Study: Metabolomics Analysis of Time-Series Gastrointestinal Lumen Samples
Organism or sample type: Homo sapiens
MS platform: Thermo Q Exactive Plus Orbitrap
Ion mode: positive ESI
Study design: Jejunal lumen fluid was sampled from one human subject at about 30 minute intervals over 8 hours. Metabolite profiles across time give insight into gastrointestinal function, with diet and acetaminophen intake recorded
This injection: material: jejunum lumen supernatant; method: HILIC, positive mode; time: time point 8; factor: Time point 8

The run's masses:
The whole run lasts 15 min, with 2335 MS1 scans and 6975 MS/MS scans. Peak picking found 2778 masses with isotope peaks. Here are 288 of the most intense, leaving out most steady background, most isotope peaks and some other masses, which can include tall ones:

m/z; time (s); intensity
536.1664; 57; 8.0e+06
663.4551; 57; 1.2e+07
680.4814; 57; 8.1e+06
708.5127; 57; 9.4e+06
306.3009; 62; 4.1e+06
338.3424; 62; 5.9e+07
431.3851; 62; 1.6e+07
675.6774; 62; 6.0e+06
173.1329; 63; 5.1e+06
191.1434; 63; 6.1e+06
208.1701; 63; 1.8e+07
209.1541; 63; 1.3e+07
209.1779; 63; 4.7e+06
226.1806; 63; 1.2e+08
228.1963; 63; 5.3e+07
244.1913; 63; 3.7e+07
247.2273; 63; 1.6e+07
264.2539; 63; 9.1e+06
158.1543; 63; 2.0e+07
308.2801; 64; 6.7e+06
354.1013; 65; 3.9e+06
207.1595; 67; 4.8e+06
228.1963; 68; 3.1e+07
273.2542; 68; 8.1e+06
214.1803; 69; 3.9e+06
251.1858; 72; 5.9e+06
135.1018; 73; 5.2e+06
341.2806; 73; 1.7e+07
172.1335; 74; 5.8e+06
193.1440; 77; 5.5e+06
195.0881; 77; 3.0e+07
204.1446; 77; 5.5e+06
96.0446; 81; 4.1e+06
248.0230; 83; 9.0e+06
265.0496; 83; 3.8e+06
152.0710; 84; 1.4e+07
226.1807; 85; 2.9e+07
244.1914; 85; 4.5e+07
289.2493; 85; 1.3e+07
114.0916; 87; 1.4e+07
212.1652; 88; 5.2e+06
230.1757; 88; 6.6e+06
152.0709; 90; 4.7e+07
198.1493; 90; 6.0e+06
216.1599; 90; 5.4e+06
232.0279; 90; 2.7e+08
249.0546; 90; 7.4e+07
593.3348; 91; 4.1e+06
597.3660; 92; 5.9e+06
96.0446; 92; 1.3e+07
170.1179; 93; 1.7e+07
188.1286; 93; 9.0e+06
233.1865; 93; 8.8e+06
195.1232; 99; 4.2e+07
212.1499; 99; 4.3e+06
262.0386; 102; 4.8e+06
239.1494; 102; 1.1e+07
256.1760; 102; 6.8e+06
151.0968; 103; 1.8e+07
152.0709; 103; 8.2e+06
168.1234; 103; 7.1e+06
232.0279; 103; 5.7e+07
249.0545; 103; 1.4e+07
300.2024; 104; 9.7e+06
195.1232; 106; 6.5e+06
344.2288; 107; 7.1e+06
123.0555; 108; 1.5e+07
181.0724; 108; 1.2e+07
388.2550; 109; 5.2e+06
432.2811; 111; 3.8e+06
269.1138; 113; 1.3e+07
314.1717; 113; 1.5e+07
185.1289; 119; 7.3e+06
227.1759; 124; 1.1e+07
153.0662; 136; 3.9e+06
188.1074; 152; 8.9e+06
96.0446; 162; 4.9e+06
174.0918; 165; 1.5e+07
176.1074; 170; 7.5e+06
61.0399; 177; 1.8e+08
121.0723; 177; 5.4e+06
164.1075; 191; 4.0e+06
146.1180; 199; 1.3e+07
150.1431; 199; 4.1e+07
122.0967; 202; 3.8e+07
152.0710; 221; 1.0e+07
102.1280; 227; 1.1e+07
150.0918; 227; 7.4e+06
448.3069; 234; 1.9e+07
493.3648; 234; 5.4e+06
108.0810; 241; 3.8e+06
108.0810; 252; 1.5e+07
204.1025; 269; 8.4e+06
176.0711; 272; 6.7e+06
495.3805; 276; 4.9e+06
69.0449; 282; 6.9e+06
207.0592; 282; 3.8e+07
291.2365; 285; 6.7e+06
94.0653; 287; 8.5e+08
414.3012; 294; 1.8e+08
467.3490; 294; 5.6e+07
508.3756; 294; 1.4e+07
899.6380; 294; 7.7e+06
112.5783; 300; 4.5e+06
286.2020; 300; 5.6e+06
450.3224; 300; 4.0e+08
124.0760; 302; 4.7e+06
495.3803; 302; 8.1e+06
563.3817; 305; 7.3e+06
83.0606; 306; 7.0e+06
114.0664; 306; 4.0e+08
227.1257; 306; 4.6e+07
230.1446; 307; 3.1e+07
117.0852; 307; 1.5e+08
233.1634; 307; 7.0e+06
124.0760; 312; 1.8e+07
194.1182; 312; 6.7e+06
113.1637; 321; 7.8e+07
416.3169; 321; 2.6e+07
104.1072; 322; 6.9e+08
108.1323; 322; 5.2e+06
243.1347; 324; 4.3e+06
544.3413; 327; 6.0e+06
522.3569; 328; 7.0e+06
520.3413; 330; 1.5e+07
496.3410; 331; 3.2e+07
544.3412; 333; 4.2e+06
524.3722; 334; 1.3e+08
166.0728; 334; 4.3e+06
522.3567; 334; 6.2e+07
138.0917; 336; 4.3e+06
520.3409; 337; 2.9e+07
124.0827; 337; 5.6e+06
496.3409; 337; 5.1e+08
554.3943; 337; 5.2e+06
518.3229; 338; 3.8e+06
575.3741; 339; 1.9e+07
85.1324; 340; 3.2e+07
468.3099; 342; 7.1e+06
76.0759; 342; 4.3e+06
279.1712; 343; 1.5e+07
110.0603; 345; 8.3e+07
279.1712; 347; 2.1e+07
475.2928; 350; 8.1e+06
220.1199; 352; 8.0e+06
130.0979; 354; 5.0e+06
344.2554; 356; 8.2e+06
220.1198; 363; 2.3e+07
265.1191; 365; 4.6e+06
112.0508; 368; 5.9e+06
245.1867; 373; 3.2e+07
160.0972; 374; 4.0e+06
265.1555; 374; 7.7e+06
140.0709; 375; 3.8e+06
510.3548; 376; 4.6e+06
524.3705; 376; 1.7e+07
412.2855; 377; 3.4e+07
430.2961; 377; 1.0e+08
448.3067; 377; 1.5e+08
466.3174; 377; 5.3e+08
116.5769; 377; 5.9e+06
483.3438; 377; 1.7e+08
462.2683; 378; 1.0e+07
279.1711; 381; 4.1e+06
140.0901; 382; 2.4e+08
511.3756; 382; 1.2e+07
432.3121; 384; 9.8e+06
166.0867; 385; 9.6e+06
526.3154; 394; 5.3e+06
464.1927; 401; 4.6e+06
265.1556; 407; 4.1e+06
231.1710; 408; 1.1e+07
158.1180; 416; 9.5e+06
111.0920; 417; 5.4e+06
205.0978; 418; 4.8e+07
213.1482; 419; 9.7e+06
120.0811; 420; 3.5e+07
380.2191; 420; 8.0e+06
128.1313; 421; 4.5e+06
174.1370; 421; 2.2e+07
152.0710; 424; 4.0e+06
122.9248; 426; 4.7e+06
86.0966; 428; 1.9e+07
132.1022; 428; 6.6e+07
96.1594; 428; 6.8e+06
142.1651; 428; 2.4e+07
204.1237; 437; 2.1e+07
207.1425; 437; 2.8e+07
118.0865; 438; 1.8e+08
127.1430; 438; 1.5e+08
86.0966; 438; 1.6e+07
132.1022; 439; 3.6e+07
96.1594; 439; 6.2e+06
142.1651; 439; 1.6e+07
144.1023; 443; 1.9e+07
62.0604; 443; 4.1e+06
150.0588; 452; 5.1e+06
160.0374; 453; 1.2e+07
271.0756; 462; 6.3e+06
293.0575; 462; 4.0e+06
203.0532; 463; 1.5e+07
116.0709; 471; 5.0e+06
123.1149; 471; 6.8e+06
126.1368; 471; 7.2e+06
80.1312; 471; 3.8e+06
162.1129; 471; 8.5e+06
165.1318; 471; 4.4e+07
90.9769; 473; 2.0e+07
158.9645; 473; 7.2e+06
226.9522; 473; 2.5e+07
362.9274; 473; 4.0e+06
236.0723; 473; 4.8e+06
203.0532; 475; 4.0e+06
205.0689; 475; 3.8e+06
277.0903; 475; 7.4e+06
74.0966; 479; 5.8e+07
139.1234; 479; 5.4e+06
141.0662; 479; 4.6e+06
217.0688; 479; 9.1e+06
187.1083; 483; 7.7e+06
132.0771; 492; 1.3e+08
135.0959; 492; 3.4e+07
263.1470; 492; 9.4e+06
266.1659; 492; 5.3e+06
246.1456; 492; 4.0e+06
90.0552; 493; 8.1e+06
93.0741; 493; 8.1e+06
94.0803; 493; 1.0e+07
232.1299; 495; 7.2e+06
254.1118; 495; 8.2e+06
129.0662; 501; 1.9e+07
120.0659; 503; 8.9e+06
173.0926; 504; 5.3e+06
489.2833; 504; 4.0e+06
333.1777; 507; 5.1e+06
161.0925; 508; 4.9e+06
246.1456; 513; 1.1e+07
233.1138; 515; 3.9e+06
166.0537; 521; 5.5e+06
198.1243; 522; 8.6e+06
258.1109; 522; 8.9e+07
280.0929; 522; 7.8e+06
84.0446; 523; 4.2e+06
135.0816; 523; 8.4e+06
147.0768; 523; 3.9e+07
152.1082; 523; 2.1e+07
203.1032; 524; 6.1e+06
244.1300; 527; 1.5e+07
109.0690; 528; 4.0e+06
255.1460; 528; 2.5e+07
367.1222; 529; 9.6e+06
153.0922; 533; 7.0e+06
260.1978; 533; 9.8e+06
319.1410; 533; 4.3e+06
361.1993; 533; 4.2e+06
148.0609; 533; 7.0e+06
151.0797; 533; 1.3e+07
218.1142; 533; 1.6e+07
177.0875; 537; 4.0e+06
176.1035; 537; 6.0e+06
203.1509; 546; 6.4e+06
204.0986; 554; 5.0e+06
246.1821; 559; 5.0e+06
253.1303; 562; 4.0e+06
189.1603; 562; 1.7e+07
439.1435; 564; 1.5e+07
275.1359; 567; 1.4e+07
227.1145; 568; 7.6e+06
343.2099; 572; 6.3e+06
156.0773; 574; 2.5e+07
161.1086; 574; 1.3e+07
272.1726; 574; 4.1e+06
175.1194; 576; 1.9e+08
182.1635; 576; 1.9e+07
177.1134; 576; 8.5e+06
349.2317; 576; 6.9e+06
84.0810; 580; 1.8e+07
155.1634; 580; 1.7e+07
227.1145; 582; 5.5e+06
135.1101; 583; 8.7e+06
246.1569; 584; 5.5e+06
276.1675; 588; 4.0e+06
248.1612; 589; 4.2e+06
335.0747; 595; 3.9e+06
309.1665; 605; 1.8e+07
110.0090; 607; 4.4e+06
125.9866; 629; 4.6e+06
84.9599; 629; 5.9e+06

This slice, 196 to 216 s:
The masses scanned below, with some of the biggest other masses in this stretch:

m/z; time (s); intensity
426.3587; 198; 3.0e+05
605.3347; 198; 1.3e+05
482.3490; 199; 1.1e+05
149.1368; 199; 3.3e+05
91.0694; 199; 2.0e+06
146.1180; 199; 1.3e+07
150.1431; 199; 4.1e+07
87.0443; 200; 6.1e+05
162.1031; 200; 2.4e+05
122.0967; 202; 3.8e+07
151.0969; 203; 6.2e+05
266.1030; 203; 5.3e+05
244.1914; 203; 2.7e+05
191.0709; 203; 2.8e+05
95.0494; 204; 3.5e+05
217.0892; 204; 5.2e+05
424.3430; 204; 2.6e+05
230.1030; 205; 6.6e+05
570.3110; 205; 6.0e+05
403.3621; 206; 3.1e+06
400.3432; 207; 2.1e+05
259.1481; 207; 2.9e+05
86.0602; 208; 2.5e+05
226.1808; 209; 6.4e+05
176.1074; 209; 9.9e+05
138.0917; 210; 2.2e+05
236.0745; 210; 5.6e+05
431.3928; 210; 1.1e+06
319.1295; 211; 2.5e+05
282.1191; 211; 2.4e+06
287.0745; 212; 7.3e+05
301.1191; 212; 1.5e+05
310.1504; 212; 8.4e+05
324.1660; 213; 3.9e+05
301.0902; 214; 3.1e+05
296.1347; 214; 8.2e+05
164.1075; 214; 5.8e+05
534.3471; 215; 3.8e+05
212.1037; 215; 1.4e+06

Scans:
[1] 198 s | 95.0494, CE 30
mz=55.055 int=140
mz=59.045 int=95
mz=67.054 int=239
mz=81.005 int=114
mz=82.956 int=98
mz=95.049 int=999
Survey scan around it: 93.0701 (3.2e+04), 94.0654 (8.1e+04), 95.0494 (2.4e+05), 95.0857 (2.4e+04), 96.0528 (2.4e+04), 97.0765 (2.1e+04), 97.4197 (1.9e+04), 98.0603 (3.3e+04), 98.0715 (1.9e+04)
The ion is C6H7O+.
Ranked candidates: 3-methyl-2-oxabicyclo[3.1.0]hexa-1(6),3-diene, CC1=CC2C=C2O1 as [M+H]+, p=0.10 | 2-Oxohexanoic acid, CCCCC(=O)C(=O)O as [M+H-2H2O]+, p=0.06 | 3-methylpenta-1,2,4-trien-1-one, C=CC(C)=C=C=O as [M+H]+, p=0.03 | 4-methylidenespiro[bicyclo[1.1.0]butane-2,2'-oxirane], C=C1C2C1C21CO1 as [M+H]+, p=0.03 | none of these, p=0.78
Annotated peaks: m/z 67.054 C5H7+ | m/z 95.049 C6H7O+ precursor

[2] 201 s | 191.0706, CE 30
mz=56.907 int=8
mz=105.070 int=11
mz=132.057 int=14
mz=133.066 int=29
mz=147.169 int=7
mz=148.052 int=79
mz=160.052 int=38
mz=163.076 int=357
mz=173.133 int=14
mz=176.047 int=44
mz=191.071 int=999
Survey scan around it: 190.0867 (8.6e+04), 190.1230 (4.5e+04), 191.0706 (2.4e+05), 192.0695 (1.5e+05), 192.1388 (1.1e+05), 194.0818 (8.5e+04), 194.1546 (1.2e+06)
The ion is C11H11O3+. Likely class: Cinnamic acids and derivatives.
Annotated peaks: m/z 133.066 C9H9O+ | m/z 148.052 C9H8O2+• | m/z 160.052 C10H8O2+• | m/z 163.076 C10H11O2+ | m/z 176.047 C10H8O3+• | m/z 191.071 C11H11O3+ precursor

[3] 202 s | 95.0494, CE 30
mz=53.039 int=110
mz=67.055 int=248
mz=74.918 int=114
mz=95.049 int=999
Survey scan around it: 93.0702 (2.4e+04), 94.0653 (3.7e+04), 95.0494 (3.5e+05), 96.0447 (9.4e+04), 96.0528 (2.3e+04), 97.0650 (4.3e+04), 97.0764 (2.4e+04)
The ion is C6H7O+.
Ranked candidates for C6H6O [M+H]+: bicyclo[3.1.0]hex-1(5)-en-6-one, O=c1c2c1CCC2, p=0.06 | 3-methylpenta-1,2,4-trien-1-one, C=CC(C)=C=C=O, p=0.05 | 3-cyclopropylideneprop-2-enal, O=CC=C=C1CC1, p=0.04 | none of these, p=0.85
Annotated peaks: m/z 53.039 C4H5+ | m/z 67.055 C5H7+ | m/z 95.049 C6H7O+ precursor

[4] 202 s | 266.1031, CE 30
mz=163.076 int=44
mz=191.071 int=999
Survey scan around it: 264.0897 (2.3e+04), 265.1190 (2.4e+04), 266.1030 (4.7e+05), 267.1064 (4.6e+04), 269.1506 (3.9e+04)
The ion is C13H16NO5+.
Annotated peaks: m/z 163.076 C10H11O2+ | m/z 191.071 C11H11O3+

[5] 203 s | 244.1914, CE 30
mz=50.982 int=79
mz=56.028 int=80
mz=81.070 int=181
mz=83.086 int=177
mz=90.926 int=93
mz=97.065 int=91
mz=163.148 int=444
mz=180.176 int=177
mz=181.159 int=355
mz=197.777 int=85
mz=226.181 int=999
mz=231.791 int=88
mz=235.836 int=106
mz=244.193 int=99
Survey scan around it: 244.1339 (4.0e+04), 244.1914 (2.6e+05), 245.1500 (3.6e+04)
Ion C13H26NO3+, likely [M+H]+ of C13H25NO3; structure open.
Ranked candidates for C13H25NO3 [M+H]+: 12-formamidododecanoic acid, O=CNCCCCCCCCCCCC(=O)O, p=0.16 | N-Undecanoylglycine, CCCCCCCCCCC(=O)NCC(=O)O, p=0.09 | 13-amino-13-oxotridecanoic acid, NC(=O)CCCCCCCCCCCC(=O)O (in silico), p=0.03 | none of these, p=0.72
Annotated peaks: m/z 81.070 C6H9+ | m/z 83.086 C6H11+ | m/z 97.065 C6H9O+ | m/z 163.148 C12H19+ | m/z 180.176 C12H22N+ | m/z 181.159 C12H21O+ | m/z 226.181 C13H24NO2+ | m/z 244.193 C13H26NO3+ precursor

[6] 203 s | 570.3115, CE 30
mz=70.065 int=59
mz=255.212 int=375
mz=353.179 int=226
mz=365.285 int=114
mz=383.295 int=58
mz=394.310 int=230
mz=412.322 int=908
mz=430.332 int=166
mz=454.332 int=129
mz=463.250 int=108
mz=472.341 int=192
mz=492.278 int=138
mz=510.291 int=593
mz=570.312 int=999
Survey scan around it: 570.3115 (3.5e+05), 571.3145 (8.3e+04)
Ion C29H48NO8S+, likely [M+H]+ of C29H47NO8S; structure open. Likely class: Steroids and steroid derivatives.
Annotated peaks: m/z 70.065 C4H8N+ | m/z 255.212 C19H27+ | m/z 353.179 C19H29O4S+ | m/z 365.285 C26H37O+ | m/z 383.295 C26H39O2+ | m/z 394.310 C27H40NO+ | m/z 412.322 C27H42NO2+ | m/z 430.332 C27H44NO3+ | m/z 492.278 C27H42NO5S+ | m/z 510.291 C27H44NO6S+ | m/z 570.312 C29H48NO8S+ precursor

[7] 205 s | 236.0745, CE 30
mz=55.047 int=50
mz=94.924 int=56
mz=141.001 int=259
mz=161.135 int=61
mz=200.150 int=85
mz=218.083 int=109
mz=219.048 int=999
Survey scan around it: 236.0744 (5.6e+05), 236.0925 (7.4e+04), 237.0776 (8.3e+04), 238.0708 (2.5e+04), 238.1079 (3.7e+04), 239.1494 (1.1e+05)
Likely Diphenylsulfone, O=S(=O)(c1ccccc1)c1ccccc1 (C12H10O2S, [M+NH4]+).
Ranked candidates for C12H10O2S [M+NH4]+: Diphenylsulfone, O=S(=O)(c1ccccc1)c1ccccc1, p=0.87 | none of these, p=0.13
Annotated peaks: m/z 141.001 C6H5O2S+ (*S(=O)(=O)c1ccccc1) | m/z 219.048 C12H11O2S+

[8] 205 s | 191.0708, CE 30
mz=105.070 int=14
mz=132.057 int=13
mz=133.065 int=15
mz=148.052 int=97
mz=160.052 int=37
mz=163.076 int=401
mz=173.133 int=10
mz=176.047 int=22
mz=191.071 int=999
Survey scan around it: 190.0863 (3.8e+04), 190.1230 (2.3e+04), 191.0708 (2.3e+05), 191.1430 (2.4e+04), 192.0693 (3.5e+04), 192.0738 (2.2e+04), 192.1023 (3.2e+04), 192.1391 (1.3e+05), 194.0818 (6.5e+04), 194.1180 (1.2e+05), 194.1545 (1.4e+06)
Elutes with scan 4, whose fragments include this mass, so it may be a piece formed before the scan. Without that clue: The ion is C11H11O3+.
Annotated peaks: m/z 148.052 C9H8O2+• | m/z 163.076 C10H11O2+ | m/z 191.071 C11H11O3+ precursor

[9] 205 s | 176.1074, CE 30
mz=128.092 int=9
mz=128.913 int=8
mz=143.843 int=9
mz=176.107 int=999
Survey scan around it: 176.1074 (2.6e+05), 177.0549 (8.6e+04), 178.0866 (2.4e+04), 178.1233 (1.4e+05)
Best ion formula, uncertain: C11H14NO+. A better scan would help confirm this.

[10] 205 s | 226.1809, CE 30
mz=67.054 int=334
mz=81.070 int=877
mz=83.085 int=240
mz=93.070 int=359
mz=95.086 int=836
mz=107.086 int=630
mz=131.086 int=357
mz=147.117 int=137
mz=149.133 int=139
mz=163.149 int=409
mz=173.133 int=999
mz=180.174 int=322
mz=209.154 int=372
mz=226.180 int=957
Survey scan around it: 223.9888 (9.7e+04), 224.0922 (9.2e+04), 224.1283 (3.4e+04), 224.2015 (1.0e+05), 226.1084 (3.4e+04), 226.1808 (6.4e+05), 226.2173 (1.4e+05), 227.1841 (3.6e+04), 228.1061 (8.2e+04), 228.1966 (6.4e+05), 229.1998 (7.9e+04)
The ion is C13H24NO2+.
Annotated peaks: m/z 67.054 C5H7+ | m/z 81.070 C6H9+ | m/z 83.085 C6H11+ | m/z 93.070 C7H9+ | m/z 95.086 C7H11+ | m/z 107.086 C8H11+ | m/z 131.086 C10H11+ | m/z 147.117 C11H15+ | m/z 149.133 C11H17+ | m/z 163.149 C12H19+ | m/z 173.133 C13H17+ | m/z 180.174 C12H22N+ | m/z 209.154 C13H21O2+ | m/z 226.180 C13H24NO2+ precursor

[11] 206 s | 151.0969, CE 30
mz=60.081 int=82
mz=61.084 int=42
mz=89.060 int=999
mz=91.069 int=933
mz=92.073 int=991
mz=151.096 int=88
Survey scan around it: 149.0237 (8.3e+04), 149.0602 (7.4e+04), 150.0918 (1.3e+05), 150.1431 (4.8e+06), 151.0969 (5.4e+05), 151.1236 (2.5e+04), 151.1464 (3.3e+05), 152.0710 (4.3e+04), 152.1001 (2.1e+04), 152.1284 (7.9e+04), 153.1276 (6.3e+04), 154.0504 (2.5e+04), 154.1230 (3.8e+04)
Likely Triethylene glycol, OCCOCCOCCO (C6H14O4, [M+H]+). Some main peaks are unassigned, so the spectrum may be mixed.

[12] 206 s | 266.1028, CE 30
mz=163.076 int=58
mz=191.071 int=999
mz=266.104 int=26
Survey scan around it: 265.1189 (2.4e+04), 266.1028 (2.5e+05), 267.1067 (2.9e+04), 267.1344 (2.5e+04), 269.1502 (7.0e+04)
Best ion formula, uncertain: C13H16NO5+.
Annotated peaks: m/z 163.076 C10H11O2+ | m/z 191.071 C11H11O3+ | m/z 266.104 C13H16NO5+ precursor

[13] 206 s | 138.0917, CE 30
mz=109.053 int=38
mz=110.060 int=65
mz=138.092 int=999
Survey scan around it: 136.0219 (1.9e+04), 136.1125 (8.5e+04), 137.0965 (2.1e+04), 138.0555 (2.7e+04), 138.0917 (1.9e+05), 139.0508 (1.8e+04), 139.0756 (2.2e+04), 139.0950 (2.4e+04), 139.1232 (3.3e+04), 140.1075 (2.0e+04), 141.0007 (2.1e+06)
Ion C8H12NO+, likely [M+H]+ of C8H11NO; structure open.
Ranked candidates for C8H11NO [M+H]+: p-phenetidine, CCOc1ccc(N)cc1, p=0.11 | 4-(ethylamino)phenol, CCNc1ccc(O)cc1, p=0.05 | 2-(ethylamino)phenol, CCNc1ccccc1O, p=0.03 | none of these, p=0.81
Annotated peaks: m/z 109.053 C6H7NO+• | m/z 110.060 C6H8NO+ | m/z 138.092 C8H12NO+ precursor

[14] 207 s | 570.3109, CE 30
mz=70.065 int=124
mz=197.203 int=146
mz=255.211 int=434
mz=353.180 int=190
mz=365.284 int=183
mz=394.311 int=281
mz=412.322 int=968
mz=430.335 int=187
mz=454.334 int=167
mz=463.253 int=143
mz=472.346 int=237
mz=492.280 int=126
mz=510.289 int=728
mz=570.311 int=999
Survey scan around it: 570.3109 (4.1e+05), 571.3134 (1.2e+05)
Ion C29H48NO8S+, likely [M+H]+ of C29H47NO8S; structure open. Likely class: Steroids and steroid derivatives.
Annotated peaks: m/z 70.065 C4H8N+ | m/z 255.211 C19H27+ | m/z 353.180 C19H29O4S+ | m/z 365.284 C26H37O+ | m/z 394.311 C27H40NO+ | m/z 412.322 C27H42NO2+ | m/z 463.253 C26H39O5S+ | m/z 492.280 C27H42NO5S+ | m/z 510.289 C27H44NO6S+ | m/z 570.311 C29H48NO8S+ precursor

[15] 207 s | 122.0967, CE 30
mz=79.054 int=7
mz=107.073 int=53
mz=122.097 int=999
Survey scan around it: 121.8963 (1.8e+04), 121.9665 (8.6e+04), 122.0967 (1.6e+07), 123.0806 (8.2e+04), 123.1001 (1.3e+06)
Ion C8H12N+, likely [M+H]+ of C8H11N; structure open. A better scan would help confirm this.
Ranked candidates for C8H11N [M+H]+: 2,4-Dimethylaniline, Cc1ccc(N)c(C)c1, p=0.31 | 2,4,6-Trimethylpyridine, Cc1cc(C)nc(C)c1, p=0.12 | N,N-Dimethylaniline, CN(C)c1ccccc1, p=0.07 | none of these, p=0.50
Annotated peaks: m/z 79.054 C6H7+ | m/z 107.073 C7H9N+• | m/z 122.097 C8H12N+ precursor

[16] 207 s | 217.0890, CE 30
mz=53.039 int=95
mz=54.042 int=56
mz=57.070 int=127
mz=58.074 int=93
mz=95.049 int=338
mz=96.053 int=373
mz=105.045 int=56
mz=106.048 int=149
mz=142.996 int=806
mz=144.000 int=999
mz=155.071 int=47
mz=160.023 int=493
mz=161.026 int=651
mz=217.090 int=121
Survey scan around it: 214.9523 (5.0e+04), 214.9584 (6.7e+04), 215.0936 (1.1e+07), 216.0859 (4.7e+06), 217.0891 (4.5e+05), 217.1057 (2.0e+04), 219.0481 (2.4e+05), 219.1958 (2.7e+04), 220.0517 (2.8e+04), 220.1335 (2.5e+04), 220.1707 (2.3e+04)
Reads as magnesium adduct ion (MgC4H16N3O4Na+).

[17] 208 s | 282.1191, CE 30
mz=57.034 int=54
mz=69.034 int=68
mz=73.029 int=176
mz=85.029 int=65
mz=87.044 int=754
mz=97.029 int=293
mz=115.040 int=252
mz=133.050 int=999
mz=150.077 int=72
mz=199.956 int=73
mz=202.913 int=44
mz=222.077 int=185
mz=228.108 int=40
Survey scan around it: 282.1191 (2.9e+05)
The ion is C10H20NO8+.
Annotated peaks: m/z 57.034 C3H5O+ | m/z 69.034 C4H5O+ | m/z 73.029 C3H5O2+ | m/z 85.029 C4H5O2+ | m/z 87.044 C4H7O2+ | m/z 97.029 C5H5O2+ | m/z 115.040 C5H7O3+ | m/z 133.050 C5H9O4+ | m/z 150.077 C5H12NO4+

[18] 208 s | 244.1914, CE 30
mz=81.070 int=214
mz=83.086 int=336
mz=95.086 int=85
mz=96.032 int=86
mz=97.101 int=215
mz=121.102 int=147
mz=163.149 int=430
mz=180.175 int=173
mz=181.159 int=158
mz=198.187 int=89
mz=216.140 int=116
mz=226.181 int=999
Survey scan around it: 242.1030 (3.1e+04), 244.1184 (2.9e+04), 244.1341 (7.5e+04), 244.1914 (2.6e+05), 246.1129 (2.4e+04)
Ion C13H26NO3+, likely [M+H]+ of C13H25NO3; structure open. Likely class: Fatty Acyls.
Ranked candidates for C13H25NO3 [M+H]+: 12-formamidododecanoic acid, O=CNCCCCCCCCCCCC(=O)O, p=0.16 | N-Undecanoylglycine, CCCCCCCCCCC(=O)NCC(=O)O, p=0.09 | 13-amino-13-oxotridecanoic acid, NC(=O)CCCCCCCCCCCC(=O)O (in silico), p=0.03 | none of these, p=0.72
Annotated peaks: m/z 81.070 C6H9+ | m/z 83.086 C6H11+ | m/z 95.086 C7H11+ | m/z 97.101 C7H13+ | m/z 121.102 C9H13+ | m/z 163.149 C12H19+ | m/z 180.175 C12H22N+ | m/z 181.159 C12H21O+ | m/z 198.187 C12H24NO+ | m/z 226.181 C13H24NO2+

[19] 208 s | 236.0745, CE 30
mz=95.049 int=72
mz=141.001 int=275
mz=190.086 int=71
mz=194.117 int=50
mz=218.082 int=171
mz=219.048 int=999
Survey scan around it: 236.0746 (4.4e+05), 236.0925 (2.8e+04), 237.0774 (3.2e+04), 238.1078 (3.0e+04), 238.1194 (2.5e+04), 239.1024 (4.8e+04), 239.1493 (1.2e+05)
Diphenylsulfone, O=S(=O)(c1ccccc1)c1ccccc1; C12H10O2S, [M+NH4]+. No standard was run.
Ranked candidates for C12H10O2S [M+NH4]+: Diphenylsulfone, O=S(=O)(c1ccccc1)c1ccccc1, p=0.94 | none of these, p=0.06
Annotated peaks: m/z 95.049 C6H7O+ | m/z 141.001 C6H5O2S+ (*S(=O)(=O)c1ccccc1) | m/z 190.086 C11H12NO2+ | m/z 219.048 C12H11O2S+

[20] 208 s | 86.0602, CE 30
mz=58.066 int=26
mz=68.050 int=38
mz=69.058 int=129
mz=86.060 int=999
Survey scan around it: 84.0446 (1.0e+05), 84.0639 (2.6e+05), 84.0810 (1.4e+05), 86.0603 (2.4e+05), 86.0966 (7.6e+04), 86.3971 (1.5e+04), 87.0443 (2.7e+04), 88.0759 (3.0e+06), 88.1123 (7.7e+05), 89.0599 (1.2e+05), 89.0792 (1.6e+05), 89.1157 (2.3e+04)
The ion is C4H8NO+.
Annotated peaks: m/z 58.066 C3H8N+ | m/z 68.050 C4H6N+ | m/z 86.060 C4H8NO+ precursor

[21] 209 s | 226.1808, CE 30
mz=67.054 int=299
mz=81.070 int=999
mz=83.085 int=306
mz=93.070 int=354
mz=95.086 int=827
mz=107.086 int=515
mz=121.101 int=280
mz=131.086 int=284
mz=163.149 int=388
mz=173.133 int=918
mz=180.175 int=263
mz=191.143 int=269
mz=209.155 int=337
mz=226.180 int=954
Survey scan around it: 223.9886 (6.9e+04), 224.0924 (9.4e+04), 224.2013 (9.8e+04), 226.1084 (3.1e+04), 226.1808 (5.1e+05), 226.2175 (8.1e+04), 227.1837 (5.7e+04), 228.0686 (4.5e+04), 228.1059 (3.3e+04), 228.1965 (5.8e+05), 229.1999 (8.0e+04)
The ion is C13H24NO2+.
Annotated peaks: m/z 67.054 C5H7+ | m/z 81.070 C6H9+ | m/z 83.085 C6H11+ | m/z 93.070 C7H9+ | m/z 95.086 C7H11+ | m/z 107.086 C8H11+ | m/z 121.101 C9H13+ | m/z 131.086 C10H11+ | m/z 163.149 C12H19+ | m/z 173.133 C13H17+ | m/z 180.175 C12H22N+ | m/z 191.143 C13H19O+ | m/z 209.155 C13H21O2+ | m/z 226.180 C13H24NO2+ precursor

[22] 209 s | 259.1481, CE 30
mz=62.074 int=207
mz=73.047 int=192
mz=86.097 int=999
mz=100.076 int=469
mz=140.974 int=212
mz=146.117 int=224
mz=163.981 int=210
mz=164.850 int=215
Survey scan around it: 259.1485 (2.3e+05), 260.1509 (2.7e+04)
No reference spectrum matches. Ranked ion formulas (unconfirmed): C12H23N2O2S+, score 0.48. Small ions: 146.117 C7H16NO2+, 100.076 C5H10NO+, 86.097 C5H12N+. Often a marker: 86.097 (leucine or isoleucine immonium); isomers are possible.

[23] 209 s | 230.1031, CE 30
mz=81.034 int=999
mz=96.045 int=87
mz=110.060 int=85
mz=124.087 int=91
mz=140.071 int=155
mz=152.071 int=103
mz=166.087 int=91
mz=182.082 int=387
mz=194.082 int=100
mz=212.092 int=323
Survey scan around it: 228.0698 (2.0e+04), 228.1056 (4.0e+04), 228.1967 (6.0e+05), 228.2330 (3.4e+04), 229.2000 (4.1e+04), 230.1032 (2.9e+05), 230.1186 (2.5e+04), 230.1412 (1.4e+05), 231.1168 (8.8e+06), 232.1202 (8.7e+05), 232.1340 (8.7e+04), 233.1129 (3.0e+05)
Best ion formula, uncertain: C10H16NO5+.
Ranked candidates for C10H17NO6 [M+H-H2O]+: C=CC(=O)N(C)C1C(O)OC(CO)C(O)C1O, p=0.10 | CC(=O)N(C(C)=O)C1COC(CO)C(O)C1O (in silico), p=0.05 | none of these, p=0.85
Annotated peaks: m/z 81.034 C5H5O+ | m/z 96.045 C5H6NO+ | m/z 110.060 C6H8NO+ | m/z 140.071 C7H10NO2+ | m/z 152.071 C8H10NO2+ | m/z 166.087 C9H12NO2+ | m/z 182.082 C9H12NO3+ | m/z 194.082 C10H12NO3+ | m/z 212.092 C10H14NO4+

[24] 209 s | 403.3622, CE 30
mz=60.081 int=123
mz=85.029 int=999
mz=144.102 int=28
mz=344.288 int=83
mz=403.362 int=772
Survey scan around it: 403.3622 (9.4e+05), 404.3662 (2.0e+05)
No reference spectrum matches. No confident formula. Small ions: 85.029 C4H5O2+, 60.081 C3H10N+. Often a marker: 85.029 (the acylcarnitine marker); isomers are possible.

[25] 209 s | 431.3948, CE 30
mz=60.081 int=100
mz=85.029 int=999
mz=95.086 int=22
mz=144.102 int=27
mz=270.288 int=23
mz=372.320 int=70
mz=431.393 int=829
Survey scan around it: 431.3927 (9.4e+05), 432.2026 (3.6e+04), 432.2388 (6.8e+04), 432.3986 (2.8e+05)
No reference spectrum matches. No confident formula. Small ions: 85.029 C4H5O2+, 60.081 C3H10N+. Often a marker: 85.029 (the acylcarnitine marker); isomers are possible.

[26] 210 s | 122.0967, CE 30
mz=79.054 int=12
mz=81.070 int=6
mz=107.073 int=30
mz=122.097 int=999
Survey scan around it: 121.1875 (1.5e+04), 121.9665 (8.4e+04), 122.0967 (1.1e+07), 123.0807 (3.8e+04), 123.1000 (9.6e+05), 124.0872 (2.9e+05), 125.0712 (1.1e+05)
Ion C8H12N+, likely [M+H]+ of C8H11N; structure open.
Ranked candidates for C8H11N [M+H]+: 2,4,6-Trimethylpyridine, Cc1cc(C)nc(C)c1, p=0.37 | 2,4-Dimethylaniline, Cc1ccc(N)c(C)c1, p=0.16 | 3,5-Xylidine, Cc1cc(C)cc(N)c1, p=0.12 | none of these, p=0.35
Annotated peaks: m/z 79.054 C6H7+ | m/z 81.070 C6H9+ | m/z 107.073 C7H9N+• | m/z 122.097 C8H12N+ precursor

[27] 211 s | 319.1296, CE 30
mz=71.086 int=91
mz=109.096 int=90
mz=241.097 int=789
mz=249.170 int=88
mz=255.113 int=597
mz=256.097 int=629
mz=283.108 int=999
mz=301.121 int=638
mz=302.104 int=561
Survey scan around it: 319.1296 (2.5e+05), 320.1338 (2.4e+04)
Ion C16H19N2O5+, likely [M+H]+ of C16H18N2O5; structure open.
Ranked candidates for C16H18N2O5 [M+H]+: C=CC1=C(C)C(=O)NC1(O)C=C1NC(=O)C(CCC(=O)O)=C1C, p=0.19 | C=CC1=C(C)C(=O)NC1=CC1(O)NC(=O)C(CCC(=O)O)=C1C, p=0.08 | C=CC1=C(C)C(O)(C=C2NC(=O)C(CCC(=O)O)=C2C)NC1=O, p=0.06 | none of these, p=0.67
Annotated peaks: m/z 71.086 C5H11+ | m/z 241.097 C14H13N2O2+ | m/z 255.113 C15H15N2O2+ | m/z 256.097 C15H14NO3+ | m/z 283.108 C16H15N2O3+

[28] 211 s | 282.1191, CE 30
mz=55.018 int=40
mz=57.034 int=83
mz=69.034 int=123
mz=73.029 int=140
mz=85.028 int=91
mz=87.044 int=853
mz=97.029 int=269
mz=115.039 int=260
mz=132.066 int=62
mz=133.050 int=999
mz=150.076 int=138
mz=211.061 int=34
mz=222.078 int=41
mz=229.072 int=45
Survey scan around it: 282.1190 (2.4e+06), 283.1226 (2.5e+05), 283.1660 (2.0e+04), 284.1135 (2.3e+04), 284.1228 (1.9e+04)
The ion is C10H20NO8+.
Annotated peaks: m/z 55.018 C3H3O+ | m/z 57.034 C3H5O+ | m/z 69.034 C4H5O+ | m/z 73.029 C3H5O2+ | m/z 85.028 C4H5O2+ | m/z 87.044 C4H7O2+ | m/z 97.029 C5H5O2+ | m/z 115.039 C5H7O3+ | m/z 133.050 C5H9O4+ | m/z 150.076 C5H12NO4+ | m/z 229.072 C10H13O6+

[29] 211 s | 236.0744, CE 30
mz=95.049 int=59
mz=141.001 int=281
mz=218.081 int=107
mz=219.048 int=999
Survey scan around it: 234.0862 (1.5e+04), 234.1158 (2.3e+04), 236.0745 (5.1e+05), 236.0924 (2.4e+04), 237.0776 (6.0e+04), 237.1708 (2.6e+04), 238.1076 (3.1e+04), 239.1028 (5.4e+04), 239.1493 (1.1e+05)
Diphenylsulfone, O=S(=O)(c1ccccc1)c1ccccc1; C12H10O2S, [M+NH4]+. No standard was run.
Ranked candidates for C12H10O2S [M+NH4]+: Diphenylsulfone, O=S(=O)(c1ccccc1)c1ccccc1, p=0.95 | none of these, p=0.05
Annotated peaks: m/z 95.049 C6H7O+ | m/z 141.001 C6H5O2S+ (*S(=O)(=O)c1ccccc1) | m/z 219.048 C12H11O2S+

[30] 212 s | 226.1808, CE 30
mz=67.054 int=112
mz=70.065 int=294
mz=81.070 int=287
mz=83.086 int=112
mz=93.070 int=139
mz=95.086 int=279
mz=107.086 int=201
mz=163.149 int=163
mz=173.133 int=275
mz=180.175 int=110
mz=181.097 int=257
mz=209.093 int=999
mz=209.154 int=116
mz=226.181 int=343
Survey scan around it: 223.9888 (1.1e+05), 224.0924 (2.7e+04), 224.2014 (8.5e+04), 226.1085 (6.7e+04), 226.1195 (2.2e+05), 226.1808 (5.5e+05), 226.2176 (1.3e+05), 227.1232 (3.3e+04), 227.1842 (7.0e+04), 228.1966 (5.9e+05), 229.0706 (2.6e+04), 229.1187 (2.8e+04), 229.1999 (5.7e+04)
The ion is C13H24NO2+.
Annotated peaks: m/z 67.054 C5H7+ | m/z 70.065 C4H8N+ | m/z 81.070 C6H9+ | m/z 83.086 C6H11+ | m/z 93.070 C7H9+ | m/z 95.086 C7H11+ | m/z 107.086 C8H11+ | m/z 163.149 C12H19+ | m/z 173.133 C13H17+ | m/z 180.175 C12H22N+ | m/z 209.154 C13H21O2+ | m/z 226.181 C13H24NO2+ precursor

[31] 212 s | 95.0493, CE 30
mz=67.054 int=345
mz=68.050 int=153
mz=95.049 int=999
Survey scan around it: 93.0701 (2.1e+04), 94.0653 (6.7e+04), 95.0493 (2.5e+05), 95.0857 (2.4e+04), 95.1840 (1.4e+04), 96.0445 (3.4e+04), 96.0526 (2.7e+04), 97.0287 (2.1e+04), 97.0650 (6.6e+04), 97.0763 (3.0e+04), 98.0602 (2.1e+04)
Best ion formula, uncertain: C6H7O+.
Annotated peaks: m/z 67.054 C5H7+ | m/z 95.049 C6H7O+ precursor

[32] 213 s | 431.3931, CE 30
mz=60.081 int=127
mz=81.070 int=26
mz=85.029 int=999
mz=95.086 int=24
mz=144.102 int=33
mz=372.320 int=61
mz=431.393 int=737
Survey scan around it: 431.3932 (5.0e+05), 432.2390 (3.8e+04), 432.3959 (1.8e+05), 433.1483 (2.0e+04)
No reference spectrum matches. No confident formula. Small ions: 85.029 C4H5O2+, 60.081 C3H10N+. Often a marker: 85.029 (the acylcarnitine marker); isomers are possible.

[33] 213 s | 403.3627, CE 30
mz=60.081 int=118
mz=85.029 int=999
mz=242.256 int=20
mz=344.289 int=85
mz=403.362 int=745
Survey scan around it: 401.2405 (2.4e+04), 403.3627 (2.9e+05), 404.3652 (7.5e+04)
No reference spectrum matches. No confident formula. Small ions: 85.029 C4H5O2+, 60.081 C3H10N+. Often a marker: 85.029 (the acylcarnitine marker); isomers are possible.

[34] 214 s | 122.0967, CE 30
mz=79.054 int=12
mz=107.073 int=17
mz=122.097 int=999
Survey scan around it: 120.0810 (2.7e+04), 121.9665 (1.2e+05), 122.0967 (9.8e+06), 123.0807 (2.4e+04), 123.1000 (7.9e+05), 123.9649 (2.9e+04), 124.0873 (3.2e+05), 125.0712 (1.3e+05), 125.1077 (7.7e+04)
Ion C8H12N+, likely [M+H]+ of C8H11N; structure open. A better scan would help confirm this.
Ranked candidates for C8H11N [M+H]+: 2,4,6-Trimethylpyridine, Cc1cc(C)nc(C)c1, p=0.33 | 2,4-Dimethylaniline, Cc1ccc(N)c(C)c1, p=0.15 | 3,5-Xylidine, Cc1cc(C)cc(N)c1, p=0.10 | none of these, p=0.42
Annotated peaks: m/z 79.054 C6H7+ | m/z 107.073 C7H9N+• | m/z 122.097 C8H12N+ precursor

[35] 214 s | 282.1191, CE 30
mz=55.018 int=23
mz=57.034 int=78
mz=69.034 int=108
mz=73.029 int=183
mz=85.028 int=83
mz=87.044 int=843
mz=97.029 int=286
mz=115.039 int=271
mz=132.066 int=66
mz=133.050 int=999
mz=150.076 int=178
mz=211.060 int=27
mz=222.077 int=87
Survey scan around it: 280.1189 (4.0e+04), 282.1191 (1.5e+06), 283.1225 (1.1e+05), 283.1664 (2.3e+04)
The ion is C10H20NO8+.
Annotated peaks: m/z 57.034 C3H5O+ | m/z 69.034 C4H5O+ | m/z 73.029 C3H5O2+ | m/z 85.028 C4H5O2+ | m/z 87.044 C4H7O2+ | m/z 97.029 C5H5O2+ | m/z 115.039 C5H7O3+ | m/z 133.050 C5H9O4+ | m/z 150.076 C5H12NO4+

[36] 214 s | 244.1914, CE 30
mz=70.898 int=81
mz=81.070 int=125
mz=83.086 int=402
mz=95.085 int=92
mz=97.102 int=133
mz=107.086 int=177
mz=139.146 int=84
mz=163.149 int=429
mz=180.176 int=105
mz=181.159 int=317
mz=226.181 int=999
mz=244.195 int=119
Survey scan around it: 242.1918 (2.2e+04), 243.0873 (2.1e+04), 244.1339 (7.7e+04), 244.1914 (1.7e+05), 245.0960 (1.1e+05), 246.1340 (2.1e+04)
Ion C13H26NO3+, likely [M+H]+ of C13H25NO3; structure open. Likely class: Fatty Acyls.
Ranked candidates for C13H25NO3 [M+H]+: 12-formamidododecanoic acid, O=CNCCCCCCCCCCCC(=O)O, p=0.16 | N-Undecanoylglycine, CCCCCCCCCCC(=O)NCC(=O)O, p=0.09 | 13-amino-13-oxotridecanoic acid, NC(=O)CCCCCCCCCCCC(=O)O (in silico), p=0.03 | none of these, p=0.72
Annotated peaks: m/z 81.070 C6H9+ | m/z 83.086 C6H11+ | m/z 95.085 C7H11+ | m/z 97.102 C7H13+ | m/z 107.086 C8H11+ | m/z 163.149 C12H19+ | m/z 180.176 C12H22N+ | m/z 181.159 C12H21O+ | m/z 226.181 C13H24NO2+

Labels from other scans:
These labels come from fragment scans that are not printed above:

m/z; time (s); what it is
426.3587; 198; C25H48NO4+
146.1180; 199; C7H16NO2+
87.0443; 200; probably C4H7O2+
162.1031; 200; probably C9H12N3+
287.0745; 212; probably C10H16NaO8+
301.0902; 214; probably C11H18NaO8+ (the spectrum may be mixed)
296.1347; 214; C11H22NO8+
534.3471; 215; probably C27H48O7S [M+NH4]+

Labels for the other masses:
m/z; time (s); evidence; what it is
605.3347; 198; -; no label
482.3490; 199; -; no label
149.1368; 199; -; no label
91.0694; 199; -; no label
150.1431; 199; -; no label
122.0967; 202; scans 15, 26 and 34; probably C8H11N [M+H]+
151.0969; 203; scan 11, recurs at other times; likely Triethylene glycol, C6H14O4 [M+H]+ (the spectrum may be mixed), usually a lab contaminant (perhaps background, or a peak's tail)
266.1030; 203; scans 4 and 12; C13H16NO5+
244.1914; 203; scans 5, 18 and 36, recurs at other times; probably C13H25NO3 [M+H]+ (perhaps background, or a peak's tail)
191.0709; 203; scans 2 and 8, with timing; C11H11O3+, probably an in-source fragment of the molecule that gives 266.1030 (C13H16NO5+)
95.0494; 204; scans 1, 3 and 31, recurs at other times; C6H7O+ (perhaps background, or a peak's tail)
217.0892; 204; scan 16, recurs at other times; probably a magnesium adduct ion (perhaps background, or a peak's tail)
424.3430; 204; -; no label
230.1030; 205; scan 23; tentatively C10H16NO5+
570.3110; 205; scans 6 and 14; probably C29H47NO8S [M+H]+
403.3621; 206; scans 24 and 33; no label
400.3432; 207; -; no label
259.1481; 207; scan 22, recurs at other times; no label (perhaps background, or a peak's tail)
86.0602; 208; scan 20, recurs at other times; C4H8NO+ (perhaps background, or a peak's tail)
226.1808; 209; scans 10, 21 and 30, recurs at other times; C13H24NO2+ (perhaps background, or a peak's tail)
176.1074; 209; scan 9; tentatively C11H14NO+
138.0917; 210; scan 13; probably C8H11NO [M+H]+
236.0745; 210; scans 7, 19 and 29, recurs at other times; likely Diphenylsulfone, C12H10O2S [M+NH4]+, usually a lab contaminant (perhaps background, or a peak's tail)
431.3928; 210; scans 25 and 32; no label
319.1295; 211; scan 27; probably C16H18N2O5 [M+H]+
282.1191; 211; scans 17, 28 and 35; C10H20NO8+
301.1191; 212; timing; probably [M+H-H2O]+ of the molecule that gives 319.1295 (C16H18N2O5)
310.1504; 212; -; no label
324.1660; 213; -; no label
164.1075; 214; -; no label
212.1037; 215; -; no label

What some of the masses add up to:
- At 211 s, 2 masses probably come from one molecule, C16H18N2O5: 319.1295 [M+H]+ and 301.1191 [M+H-H2O]+.